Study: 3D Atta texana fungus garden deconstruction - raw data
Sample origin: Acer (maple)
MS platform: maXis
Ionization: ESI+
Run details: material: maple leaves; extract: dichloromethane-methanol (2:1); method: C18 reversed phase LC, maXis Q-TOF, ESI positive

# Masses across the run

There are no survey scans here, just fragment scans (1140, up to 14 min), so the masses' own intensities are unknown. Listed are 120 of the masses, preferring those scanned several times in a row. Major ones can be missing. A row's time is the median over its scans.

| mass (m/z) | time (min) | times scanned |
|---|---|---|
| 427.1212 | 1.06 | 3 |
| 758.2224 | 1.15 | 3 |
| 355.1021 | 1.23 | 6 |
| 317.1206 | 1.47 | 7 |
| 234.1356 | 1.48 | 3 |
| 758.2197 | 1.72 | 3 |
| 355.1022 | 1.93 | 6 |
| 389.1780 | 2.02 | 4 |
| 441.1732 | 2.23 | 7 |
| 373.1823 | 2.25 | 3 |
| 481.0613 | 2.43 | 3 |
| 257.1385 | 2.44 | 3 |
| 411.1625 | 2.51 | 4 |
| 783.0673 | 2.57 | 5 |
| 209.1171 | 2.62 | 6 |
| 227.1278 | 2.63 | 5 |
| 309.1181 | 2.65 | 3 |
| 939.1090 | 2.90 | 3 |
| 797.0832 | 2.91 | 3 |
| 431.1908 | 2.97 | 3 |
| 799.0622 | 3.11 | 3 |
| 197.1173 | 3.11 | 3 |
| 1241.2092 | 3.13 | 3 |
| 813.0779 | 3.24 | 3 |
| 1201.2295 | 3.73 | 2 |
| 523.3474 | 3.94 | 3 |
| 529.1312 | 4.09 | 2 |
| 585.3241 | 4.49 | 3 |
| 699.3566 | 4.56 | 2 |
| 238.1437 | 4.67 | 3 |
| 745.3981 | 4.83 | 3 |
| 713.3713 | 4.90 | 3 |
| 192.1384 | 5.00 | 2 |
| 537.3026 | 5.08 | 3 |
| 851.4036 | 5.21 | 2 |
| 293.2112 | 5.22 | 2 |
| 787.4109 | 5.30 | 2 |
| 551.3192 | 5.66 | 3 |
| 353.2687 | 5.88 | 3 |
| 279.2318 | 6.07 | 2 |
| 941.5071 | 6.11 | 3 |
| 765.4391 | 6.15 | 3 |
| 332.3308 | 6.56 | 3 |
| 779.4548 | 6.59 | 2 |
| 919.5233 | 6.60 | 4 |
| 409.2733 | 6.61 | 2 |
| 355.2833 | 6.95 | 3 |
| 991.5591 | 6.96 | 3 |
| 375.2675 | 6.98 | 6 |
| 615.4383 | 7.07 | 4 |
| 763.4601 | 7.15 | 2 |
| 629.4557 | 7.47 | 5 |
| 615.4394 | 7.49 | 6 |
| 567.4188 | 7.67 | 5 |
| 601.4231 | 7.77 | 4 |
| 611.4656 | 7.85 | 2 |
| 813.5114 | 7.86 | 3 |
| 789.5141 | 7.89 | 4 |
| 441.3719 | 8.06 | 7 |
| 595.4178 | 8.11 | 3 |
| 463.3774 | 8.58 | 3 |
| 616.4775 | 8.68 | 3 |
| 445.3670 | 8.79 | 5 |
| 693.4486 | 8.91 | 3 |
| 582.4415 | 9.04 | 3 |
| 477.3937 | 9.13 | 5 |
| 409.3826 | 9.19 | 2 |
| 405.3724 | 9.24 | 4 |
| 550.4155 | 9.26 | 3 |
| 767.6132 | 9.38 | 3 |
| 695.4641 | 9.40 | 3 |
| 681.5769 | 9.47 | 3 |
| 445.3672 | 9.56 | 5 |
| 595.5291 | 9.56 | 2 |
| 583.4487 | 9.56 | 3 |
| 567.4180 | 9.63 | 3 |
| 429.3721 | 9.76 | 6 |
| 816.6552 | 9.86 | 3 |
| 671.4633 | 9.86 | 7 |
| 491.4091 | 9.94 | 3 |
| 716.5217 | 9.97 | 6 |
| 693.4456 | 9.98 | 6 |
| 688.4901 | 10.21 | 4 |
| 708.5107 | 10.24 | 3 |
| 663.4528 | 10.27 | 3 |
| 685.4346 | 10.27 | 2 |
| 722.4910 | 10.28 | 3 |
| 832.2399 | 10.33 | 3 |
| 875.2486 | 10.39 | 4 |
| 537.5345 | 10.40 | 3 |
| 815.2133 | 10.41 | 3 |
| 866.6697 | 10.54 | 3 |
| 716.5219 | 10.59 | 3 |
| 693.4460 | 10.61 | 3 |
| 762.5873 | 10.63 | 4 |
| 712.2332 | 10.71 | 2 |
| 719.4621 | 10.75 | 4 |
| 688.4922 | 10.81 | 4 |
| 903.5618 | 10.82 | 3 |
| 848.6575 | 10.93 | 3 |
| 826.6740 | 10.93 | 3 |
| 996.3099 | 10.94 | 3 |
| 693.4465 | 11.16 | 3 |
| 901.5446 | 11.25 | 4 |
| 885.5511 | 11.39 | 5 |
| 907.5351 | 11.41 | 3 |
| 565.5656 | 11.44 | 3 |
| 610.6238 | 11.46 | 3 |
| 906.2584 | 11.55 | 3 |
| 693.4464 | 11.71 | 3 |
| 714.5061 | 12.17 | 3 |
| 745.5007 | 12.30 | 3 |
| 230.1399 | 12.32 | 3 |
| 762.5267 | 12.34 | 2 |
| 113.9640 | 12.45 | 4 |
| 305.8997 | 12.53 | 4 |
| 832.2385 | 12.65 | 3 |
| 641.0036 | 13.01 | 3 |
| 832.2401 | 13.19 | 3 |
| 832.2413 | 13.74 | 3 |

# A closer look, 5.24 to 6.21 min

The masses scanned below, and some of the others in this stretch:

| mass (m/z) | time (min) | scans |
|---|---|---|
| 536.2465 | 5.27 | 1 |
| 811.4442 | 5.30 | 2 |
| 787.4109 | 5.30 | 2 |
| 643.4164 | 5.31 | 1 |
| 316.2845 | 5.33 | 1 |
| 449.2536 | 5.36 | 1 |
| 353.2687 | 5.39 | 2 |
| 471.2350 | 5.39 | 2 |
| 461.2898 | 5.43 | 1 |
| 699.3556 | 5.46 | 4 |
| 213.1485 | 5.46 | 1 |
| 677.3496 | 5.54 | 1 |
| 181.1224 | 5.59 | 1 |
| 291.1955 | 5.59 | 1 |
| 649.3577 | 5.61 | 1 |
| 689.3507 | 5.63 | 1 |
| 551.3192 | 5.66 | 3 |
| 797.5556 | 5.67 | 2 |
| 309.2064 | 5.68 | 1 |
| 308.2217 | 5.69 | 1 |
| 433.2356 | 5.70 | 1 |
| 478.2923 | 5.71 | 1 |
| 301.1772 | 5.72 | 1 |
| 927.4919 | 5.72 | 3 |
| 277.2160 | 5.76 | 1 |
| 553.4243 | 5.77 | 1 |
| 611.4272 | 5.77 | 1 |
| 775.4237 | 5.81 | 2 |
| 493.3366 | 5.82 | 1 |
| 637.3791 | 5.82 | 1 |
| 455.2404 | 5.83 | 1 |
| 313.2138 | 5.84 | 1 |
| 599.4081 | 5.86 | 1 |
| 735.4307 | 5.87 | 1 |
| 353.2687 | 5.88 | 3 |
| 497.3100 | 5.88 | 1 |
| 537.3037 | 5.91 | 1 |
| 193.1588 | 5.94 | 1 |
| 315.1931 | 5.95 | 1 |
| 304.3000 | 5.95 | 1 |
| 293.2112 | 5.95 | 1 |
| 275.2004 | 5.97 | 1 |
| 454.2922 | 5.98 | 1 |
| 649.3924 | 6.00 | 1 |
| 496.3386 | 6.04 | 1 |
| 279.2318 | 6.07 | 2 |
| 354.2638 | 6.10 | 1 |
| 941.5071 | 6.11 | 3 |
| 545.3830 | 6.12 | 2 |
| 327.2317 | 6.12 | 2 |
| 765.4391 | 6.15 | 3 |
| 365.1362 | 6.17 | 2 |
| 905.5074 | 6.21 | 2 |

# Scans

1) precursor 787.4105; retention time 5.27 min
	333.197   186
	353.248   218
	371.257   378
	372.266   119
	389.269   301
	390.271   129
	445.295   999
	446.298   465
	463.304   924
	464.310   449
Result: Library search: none. No confident formula. Precursor loses C12H20O10 to 463.304.

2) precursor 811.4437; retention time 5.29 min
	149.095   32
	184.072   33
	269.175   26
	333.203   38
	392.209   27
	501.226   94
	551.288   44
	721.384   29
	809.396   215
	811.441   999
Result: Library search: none. No confident formula.

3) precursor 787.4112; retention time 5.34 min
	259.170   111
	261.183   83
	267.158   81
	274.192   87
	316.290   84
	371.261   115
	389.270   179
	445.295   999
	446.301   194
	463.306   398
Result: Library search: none. No confident formula. Precursor loses C12H20O10 to 463.306.

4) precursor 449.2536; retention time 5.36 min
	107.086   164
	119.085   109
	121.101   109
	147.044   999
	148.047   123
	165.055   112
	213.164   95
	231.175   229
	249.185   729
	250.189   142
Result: Best ion formula, uncertain: C25H37O7+. Confidence 0.51.
Peaks:
- 107.086 C8H11+
- 119.085 C9H11+
- 121.101 C9H13+
- 147.044 C9H7O2+
- 165.055 C9H9O3+
- 213.164 C16H21+
- 231.175 C16H23O+
- 249.185 C16H25O2+

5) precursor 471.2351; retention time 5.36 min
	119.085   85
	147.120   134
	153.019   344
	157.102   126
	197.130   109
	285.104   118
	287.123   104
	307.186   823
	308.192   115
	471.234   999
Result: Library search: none. No confident formula. Small ions: 157.102 C12H13+, 119.085 C9H11+.

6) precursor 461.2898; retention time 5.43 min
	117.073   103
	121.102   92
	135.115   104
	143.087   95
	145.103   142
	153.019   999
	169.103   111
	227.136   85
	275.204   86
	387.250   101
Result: Best ion formula, uncertain: C27H41O6+. Confidence 0.84.
Peaks:
- 121.102 C9H13+
- 143.087 C11H11+
- 153.019 C7H5O4+

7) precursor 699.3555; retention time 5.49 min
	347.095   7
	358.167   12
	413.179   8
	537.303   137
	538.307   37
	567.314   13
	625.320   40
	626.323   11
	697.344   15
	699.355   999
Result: Best ion formula, uncertain: C33H56NaO14+. Confidence 0.64.
Peaks:
- 347.095 C12H20NaO10+
- 413.179 C18H30NaO9+
- 537.303 C27H46NaO9+
- 567.314 C28H48NaO10+
- 699.355 C33H56NaO14+ precursor

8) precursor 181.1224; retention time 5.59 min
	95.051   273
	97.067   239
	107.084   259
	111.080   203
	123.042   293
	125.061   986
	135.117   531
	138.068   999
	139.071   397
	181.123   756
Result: Likely formula C11H16O2 ([M+H]+, ion C11H17O2+). Confidence 0.79.
Peaks:
- 125.061 C7H9O2+ loss of C4H8
- 135.117 C10H15+ loss of CH2O2
- 138.068 C8H10O2+•
- 181.123 C11H17O2+ precursor
Chance of each structure for C11H16O2 [M+H]+:
- Dihydroactinidiolide, CC1(C)CCCC2(C)OC(=O)C=C12: 0.35
- 4-hydroxy-5,8,8-trimethylbicyclo[3.2.1]oct-3-en-2-one, CC12CCC(C(=O)C=C1O)C2(C)C: 0.04
- C=C1C(=O)OCC2(C)CCCCC12: 0.04
- other: 0.57

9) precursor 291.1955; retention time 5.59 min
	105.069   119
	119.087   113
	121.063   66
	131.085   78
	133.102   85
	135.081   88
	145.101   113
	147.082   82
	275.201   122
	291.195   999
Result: Best ion formula, uncertain: C18H27O3+.

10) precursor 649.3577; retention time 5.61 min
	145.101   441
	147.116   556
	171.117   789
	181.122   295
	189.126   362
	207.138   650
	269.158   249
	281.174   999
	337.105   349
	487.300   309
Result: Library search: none. No confident formula. Small ions: 171.117 C13H15+, 145.101 C11H13+.

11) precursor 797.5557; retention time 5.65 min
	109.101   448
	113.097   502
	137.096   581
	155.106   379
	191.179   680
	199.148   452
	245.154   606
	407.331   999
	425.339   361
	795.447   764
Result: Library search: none. No confident formula. Small ions: 113.097 C7H13O+, 109.101 C8H13+.

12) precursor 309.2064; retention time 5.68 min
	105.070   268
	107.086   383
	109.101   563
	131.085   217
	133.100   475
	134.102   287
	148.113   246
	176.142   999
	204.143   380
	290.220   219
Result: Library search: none. No confident formula. Small ions: 109.101 C8H13+, 107.086 C8H11+, 105.070 C8H9+.

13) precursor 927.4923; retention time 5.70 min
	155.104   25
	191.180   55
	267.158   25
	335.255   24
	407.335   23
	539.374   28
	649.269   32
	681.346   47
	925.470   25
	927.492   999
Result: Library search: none. No confident formula.

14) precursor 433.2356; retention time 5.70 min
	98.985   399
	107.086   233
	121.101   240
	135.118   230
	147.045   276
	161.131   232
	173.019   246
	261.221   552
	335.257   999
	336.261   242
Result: Likely formula C21H37O7P ([M+H]+, ion C21H38O7P+). A better scan would help confirm this. Confidence 0.73.
Peaks:
- 98.985 H4O4P+
- 107.086 C8H11+
- 121.101 C9H13+
- 135.118 C10H15+
- 147.045 C9H7O2+
- 261.221 C18H29O+
- 335.257 C21H35O3+ loss of H3PO4

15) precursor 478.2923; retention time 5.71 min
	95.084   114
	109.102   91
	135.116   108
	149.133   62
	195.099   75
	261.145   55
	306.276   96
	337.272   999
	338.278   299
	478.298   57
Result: The ion is C23H45NO7P+.

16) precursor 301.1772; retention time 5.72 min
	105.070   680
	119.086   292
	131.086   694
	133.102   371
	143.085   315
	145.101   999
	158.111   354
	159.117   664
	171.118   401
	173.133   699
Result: Best ion formula, uncertain: C17H26NaO3+. Confidence 0.83.
Peaks:
- 105.070 C8H9+
- 119.086 C9H11+
- 131.086 C10H11+
- 133.102 C10H13+
- 143.085 C11H11+
- 145.101 C11H13+
- 159.117 C12H15+
- 171.118 C13H15+
- 173.133 C13H17+

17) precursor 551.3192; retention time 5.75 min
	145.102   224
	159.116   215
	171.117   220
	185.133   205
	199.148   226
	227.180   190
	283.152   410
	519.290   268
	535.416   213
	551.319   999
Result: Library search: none. No confident formula. Small ions: 171.117 C13H15+, 145.102 C11H13+.

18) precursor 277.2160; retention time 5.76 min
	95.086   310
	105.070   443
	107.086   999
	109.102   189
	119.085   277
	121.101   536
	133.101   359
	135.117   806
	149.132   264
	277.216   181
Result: The ion is C18H29O2+. Confidence 1.00.
Peaks:
- 95.086 C7H11+
- 105.070 C8H9+
- 107.086 C8H11+
- 109.102 C8H13+
- 119.085 C9H11+
- 121.101 C9H13+
- 133.101 C10H13+
- 135.117 C10H15+
- 149.132 C11H17+
- 277.216 C18H29O2+ precursor

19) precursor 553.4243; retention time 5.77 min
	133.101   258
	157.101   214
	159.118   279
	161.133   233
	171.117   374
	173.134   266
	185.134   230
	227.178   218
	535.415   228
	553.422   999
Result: Best ion formula, uncertain: C36H57O4+. Confidence 0.69.
Peaks:
- 133.101 C10H13+
- 157.101 C12H13+
- 161.133 C12H17+
- 171.117 C13H15+
- 173.134 C13H17+
- 535.415 C36H55O3+ loss of H2O
- 553.422 C36H57O4+ precursor

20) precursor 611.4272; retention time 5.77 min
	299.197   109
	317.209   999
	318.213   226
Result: Best ion formula, uncertain: C36H60NaO6+. Confidence 0.72.
Peaks:
- 299.197 C18H28NaO2+
- 317.209 C18H30NaO3+

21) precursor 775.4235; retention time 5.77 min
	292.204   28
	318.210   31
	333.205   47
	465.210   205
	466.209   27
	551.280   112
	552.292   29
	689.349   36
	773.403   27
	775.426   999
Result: Best ion formula, uncertain: C40H64NaO13+. Confidence 0.59.
Peaks:
- 292.204 C18H28O3+•
- 333.205 C18H30NaO4+
- 551.280 C27H44NaO10+
- 689.349 C35H54NaO12+ loss of C5H10O
- 775.426 C40H64NaO13+ precursor
Chance of each structure for C40H64O13 [M+Na]+:
- CCC(=O)C1CC(C)C2(CCC3(C)C4=C(CCC32C)C2(C)CCC(OC3OC(COC5OCC(O)C(O)C5O)C(O)C(O)C3O)C(C)(CO)C2CC4)O1: 0.11
- other: 0.89

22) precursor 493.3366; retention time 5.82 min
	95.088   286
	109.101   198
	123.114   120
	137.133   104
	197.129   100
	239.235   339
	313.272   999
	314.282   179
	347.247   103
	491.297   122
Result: The ion is C25H49O9+.

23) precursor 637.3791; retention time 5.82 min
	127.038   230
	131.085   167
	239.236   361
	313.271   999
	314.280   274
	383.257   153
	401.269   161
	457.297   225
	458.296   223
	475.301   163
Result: The ion is C31H57O13+. A better scan would help confirm this.

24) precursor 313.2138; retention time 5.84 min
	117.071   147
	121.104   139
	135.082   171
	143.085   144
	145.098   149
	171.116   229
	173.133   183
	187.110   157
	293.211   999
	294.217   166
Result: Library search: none. No confident formula. Small ions: 173.133 C13H17+, 171.116 C13H15+, 143.085 C11H11+, 117.071 C9H9+.

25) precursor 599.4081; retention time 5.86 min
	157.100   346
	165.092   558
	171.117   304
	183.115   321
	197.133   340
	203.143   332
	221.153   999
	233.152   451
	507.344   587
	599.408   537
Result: The ion is C40H55O4+. Confidence 0.99.
Peaks:
- 157.100 C12H13+
- 165.092 C10H13O2+
- 171.117 C13H15+
- 197.133 C15H17+
- 203.143 C14H19O+
- 221.153 C14H21O2+
- 599.408 C40H55O4+ precursor

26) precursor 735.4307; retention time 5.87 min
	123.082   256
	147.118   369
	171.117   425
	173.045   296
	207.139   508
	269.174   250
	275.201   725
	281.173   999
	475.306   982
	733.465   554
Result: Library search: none. No confident formula. Small ions: 171.117 C13H15+, 147.118 C11H15+.

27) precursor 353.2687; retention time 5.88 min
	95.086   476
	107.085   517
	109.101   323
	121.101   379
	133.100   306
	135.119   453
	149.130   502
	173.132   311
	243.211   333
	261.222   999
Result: Likely the lipid MG 18:3 (C21H36O4, [M+H]+). Confidence 0.83.
Peaks:
- 95.086 C7H11+
- 107.085 C8H11+
- 109.101 C8H13+
- 121.101 C9H13+
- 173.132 C13H17+
- 243.211 C18H27+
- 261.222 C18H29O+ loss of C3H8O3

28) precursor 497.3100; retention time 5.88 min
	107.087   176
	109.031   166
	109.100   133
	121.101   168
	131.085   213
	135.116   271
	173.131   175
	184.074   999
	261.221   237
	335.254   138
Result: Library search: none. No confident formula. Small ions: 135.116 C10H15+, 131.085 C10H11+, 121.101 C9H13+.

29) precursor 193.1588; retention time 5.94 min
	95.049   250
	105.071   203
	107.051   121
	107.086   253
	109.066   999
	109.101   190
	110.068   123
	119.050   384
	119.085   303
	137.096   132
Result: Likely formula C13H20O ([M+H]+, ion C13H21O+). Confidence 0.91.
Peaks:
- 95.049 C6H7O+ loss of C7H14
- 105.071 C8H9+ loss of C5H12O
- 107.086 C8H11+ loss of C5H10O
- 109.066 C7H9O+ loss of C6H12
- 109.101 C8H13+ loss of C5H8O
- 119.085 C9H11+ loss of C4H10O
- 137.096 C9H13O+ loss of C4H8

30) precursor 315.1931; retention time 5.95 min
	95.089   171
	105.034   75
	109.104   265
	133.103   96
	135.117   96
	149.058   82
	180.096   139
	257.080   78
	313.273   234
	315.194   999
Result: The ion is C18H28NaO3+. Another ion of the same compound would help confirm this.

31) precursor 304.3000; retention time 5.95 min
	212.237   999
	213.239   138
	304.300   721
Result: Tentatively Benzododecinium, CCCCCCCCCCCC[N+](C)(C)Cc1ccccc1 or a related isomer (C21H38N, [M]+). A better scan would help confirm this. Confidence 0.52.
Peaks:
- 212.237 C14H30N+ loss of C7H8
- 304.300 C21H38N+ precursor

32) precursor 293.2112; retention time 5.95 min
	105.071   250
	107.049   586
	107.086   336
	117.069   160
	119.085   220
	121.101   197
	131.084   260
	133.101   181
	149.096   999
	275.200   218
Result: The ion is C18H29O3+. Confidence 1.00.
Peaks:
- 105.071 C8H9+
- 107.049 C7H7O+
- 107.086 C8H11+
- 117.069 C9H9+
- 119.085 C9H11+
- 121.101 C9H13+
- 133.101 C10H13+
- 149.096 C10H13O+
- 275.200 C18H27O2+ loss of H2O

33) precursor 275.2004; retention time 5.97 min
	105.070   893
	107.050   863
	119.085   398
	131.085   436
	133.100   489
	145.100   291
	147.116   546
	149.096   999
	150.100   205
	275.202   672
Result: The ion is C18H27O2+. Confidence 1.00.
Peaks:
- 105.070 C8H9+
- 107.050 C7H7O+
- 119.085 C9H11+
- 131.085 C10H11+
- 147.116 C11H15+
- 149.096 C10H13O+
- 275.202 C18H27O2+ precursor

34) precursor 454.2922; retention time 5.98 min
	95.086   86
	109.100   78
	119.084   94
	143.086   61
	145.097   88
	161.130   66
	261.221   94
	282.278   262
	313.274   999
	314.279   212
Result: Fragments are those of a lysophosphatidylethanolamine. Mass fits LPE 16:0, C21H44NO7P, as [M+H]+.
Peaks:
- 95.086 C7H11+
- 109.100 C8H13+
- 143.086 C11H11+
- 261.221 C18H29O+
- 282.278 C18H36NO+
- 313.274 C19H37O3+

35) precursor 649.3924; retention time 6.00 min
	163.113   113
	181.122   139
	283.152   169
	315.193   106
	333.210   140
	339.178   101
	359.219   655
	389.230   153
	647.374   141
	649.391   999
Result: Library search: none. No confident formula.

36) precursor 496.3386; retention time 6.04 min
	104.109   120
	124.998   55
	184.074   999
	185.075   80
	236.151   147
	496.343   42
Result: The ion is C24H51NO7P+. A better scan would help confirm this. Confidence 0.97.
Peaks:
- 184.074 C5H15NO4P+
- 496.343 C24H51NO7P+ precursor

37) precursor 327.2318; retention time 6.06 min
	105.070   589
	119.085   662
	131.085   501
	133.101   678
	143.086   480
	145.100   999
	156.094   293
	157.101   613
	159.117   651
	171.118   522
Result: The ion is C22H31O2+. Confidence 1.00.
Peaks:
- 105.070 C8H9+
- 119.085 C9H11+
- 131.085 C10H11+
- 133.101 C10H13+
- 143.086 C11H11+
- 145.100 C11H13+
- 156.094 C12H12+•
- 157.101 C12H13+
- 159.117 C12H15+
- 171.118 C13H15+

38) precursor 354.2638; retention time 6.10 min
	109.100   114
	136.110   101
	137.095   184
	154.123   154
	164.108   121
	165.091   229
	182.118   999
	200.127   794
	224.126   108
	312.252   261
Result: The ion is C20H36NO4+. Confidence 1.00.
Peaks:
- 137.095 C9H13O+
- 154.123 C9H16NO+
- 164.108 C10H14NO+
- 165.091 C10H13O2+
- 182.118 C10H16NO2+
- 200.127 C10H18NO3+
- 312.252 C18H34NO3+ loss of C2H2O

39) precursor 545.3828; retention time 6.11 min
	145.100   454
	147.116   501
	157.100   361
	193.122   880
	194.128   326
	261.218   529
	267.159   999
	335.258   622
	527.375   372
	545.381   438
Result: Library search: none. No confident formula. Precursor loses H2O to 527.375.

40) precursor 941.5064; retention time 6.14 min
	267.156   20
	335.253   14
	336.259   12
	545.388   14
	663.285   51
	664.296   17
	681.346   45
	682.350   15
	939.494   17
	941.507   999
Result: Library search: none. No confident formula.

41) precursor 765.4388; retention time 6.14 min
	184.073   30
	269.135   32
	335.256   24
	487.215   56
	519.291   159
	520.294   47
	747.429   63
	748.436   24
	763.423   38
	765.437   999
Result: Likely formula C39H66O13 ([M+Na]+, ion C39H66NaO13+). Confidence 0.79.
Peaks:
- 269.135 C12H22NaO5+
- 335.256 C19H36NaO3+
- 487.215 C21H36NaO11+
- 519.291 C27H44NaO8+
- 747.429 C39H64NaO12+ loss of H2O
- 748.436 C39H65NaO12+•
- 765.437 C39H66NaO13+ precursor

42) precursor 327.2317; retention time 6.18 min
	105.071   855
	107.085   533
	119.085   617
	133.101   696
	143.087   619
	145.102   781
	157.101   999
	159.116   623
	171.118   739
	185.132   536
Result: The ion is C22H31O2+. Confidence 0.98.
Peaks:
- 105.071 C8H9+
- 107.085 C8H11+
- 119.085 C9H11+
- 133.101 C10H13+
- 145.102 C11H13+
- 157.101 C12H13+
- 171.118 C13H15+

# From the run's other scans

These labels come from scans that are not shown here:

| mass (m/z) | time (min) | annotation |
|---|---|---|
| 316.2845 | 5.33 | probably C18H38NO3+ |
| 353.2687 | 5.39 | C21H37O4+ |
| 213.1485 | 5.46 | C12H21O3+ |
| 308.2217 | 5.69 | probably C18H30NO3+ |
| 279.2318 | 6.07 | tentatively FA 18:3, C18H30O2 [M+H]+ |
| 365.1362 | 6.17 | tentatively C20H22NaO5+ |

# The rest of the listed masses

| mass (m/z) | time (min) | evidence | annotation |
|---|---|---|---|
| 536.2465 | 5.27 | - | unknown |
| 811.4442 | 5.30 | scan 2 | unknown |
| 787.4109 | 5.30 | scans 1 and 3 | unknown |
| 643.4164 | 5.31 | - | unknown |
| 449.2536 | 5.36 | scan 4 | tentatively C25H37O7+ |
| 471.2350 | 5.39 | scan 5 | unknown |
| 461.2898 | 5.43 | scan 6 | tentatively C27H41O6+ |
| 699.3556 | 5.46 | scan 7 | tentatively C33H56NaO14+ |
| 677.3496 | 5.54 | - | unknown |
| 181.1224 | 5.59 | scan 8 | probably C11H16O2 [M+H]+ |
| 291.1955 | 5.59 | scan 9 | tentatively C18H27O3+ |
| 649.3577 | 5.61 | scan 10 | unknown |
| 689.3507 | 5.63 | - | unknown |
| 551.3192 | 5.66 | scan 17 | unknown |
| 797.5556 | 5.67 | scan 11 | unknown |
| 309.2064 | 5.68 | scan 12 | unknown |
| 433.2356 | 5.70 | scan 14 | probably C21H37O7P [M+H]+ |
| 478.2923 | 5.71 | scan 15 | probably C23H45NO7P+ |
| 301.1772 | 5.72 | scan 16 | tentatively C17H26NaO3+ |
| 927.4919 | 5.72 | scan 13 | unknown |
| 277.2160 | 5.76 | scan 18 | C18H29O2+ |
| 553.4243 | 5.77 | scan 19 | tentatively C36H57O4+ |
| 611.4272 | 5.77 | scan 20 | tentatively C36H60NaO6+ |
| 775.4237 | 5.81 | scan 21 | tentatively C40H64NaO13+ |
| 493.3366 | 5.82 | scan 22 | probably C25H49O9+ |
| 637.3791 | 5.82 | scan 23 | probably C31H57O13+ |
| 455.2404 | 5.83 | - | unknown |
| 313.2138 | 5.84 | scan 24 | unknown |
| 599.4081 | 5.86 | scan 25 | C40H55O4+ |
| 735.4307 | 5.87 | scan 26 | unknown |
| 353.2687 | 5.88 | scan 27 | likely MG 18:3, C21H36O4 [M+H]+ |
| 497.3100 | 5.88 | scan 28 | unknown |
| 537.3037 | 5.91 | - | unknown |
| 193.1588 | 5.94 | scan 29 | probably C13H20O [M+H]+ |
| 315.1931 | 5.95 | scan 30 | probably C18H28NaO3+ |
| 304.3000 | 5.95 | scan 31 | tentatively Benzododecinium or an isomer, C21H38N [M]+, usually a lab contaminant |
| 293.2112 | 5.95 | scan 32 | C18H29O3+ |
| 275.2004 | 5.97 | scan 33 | C18H27O2+ |
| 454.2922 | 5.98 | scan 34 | LPE 16:0, C21H44NO7P [M+H]+ |
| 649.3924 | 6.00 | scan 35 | unknown |
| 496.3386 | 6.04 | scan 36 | probably C24H51NO7P+ |
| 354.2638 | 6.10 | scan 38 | C20H36NO4+ |
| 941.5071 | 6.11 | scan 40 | unknown |
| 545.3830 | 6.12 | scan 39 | unknown |
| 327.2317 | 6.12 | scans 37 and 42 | C22H31O2+ |
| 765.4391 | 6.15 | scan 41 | probably C39H66O13 [M+Na]+ |
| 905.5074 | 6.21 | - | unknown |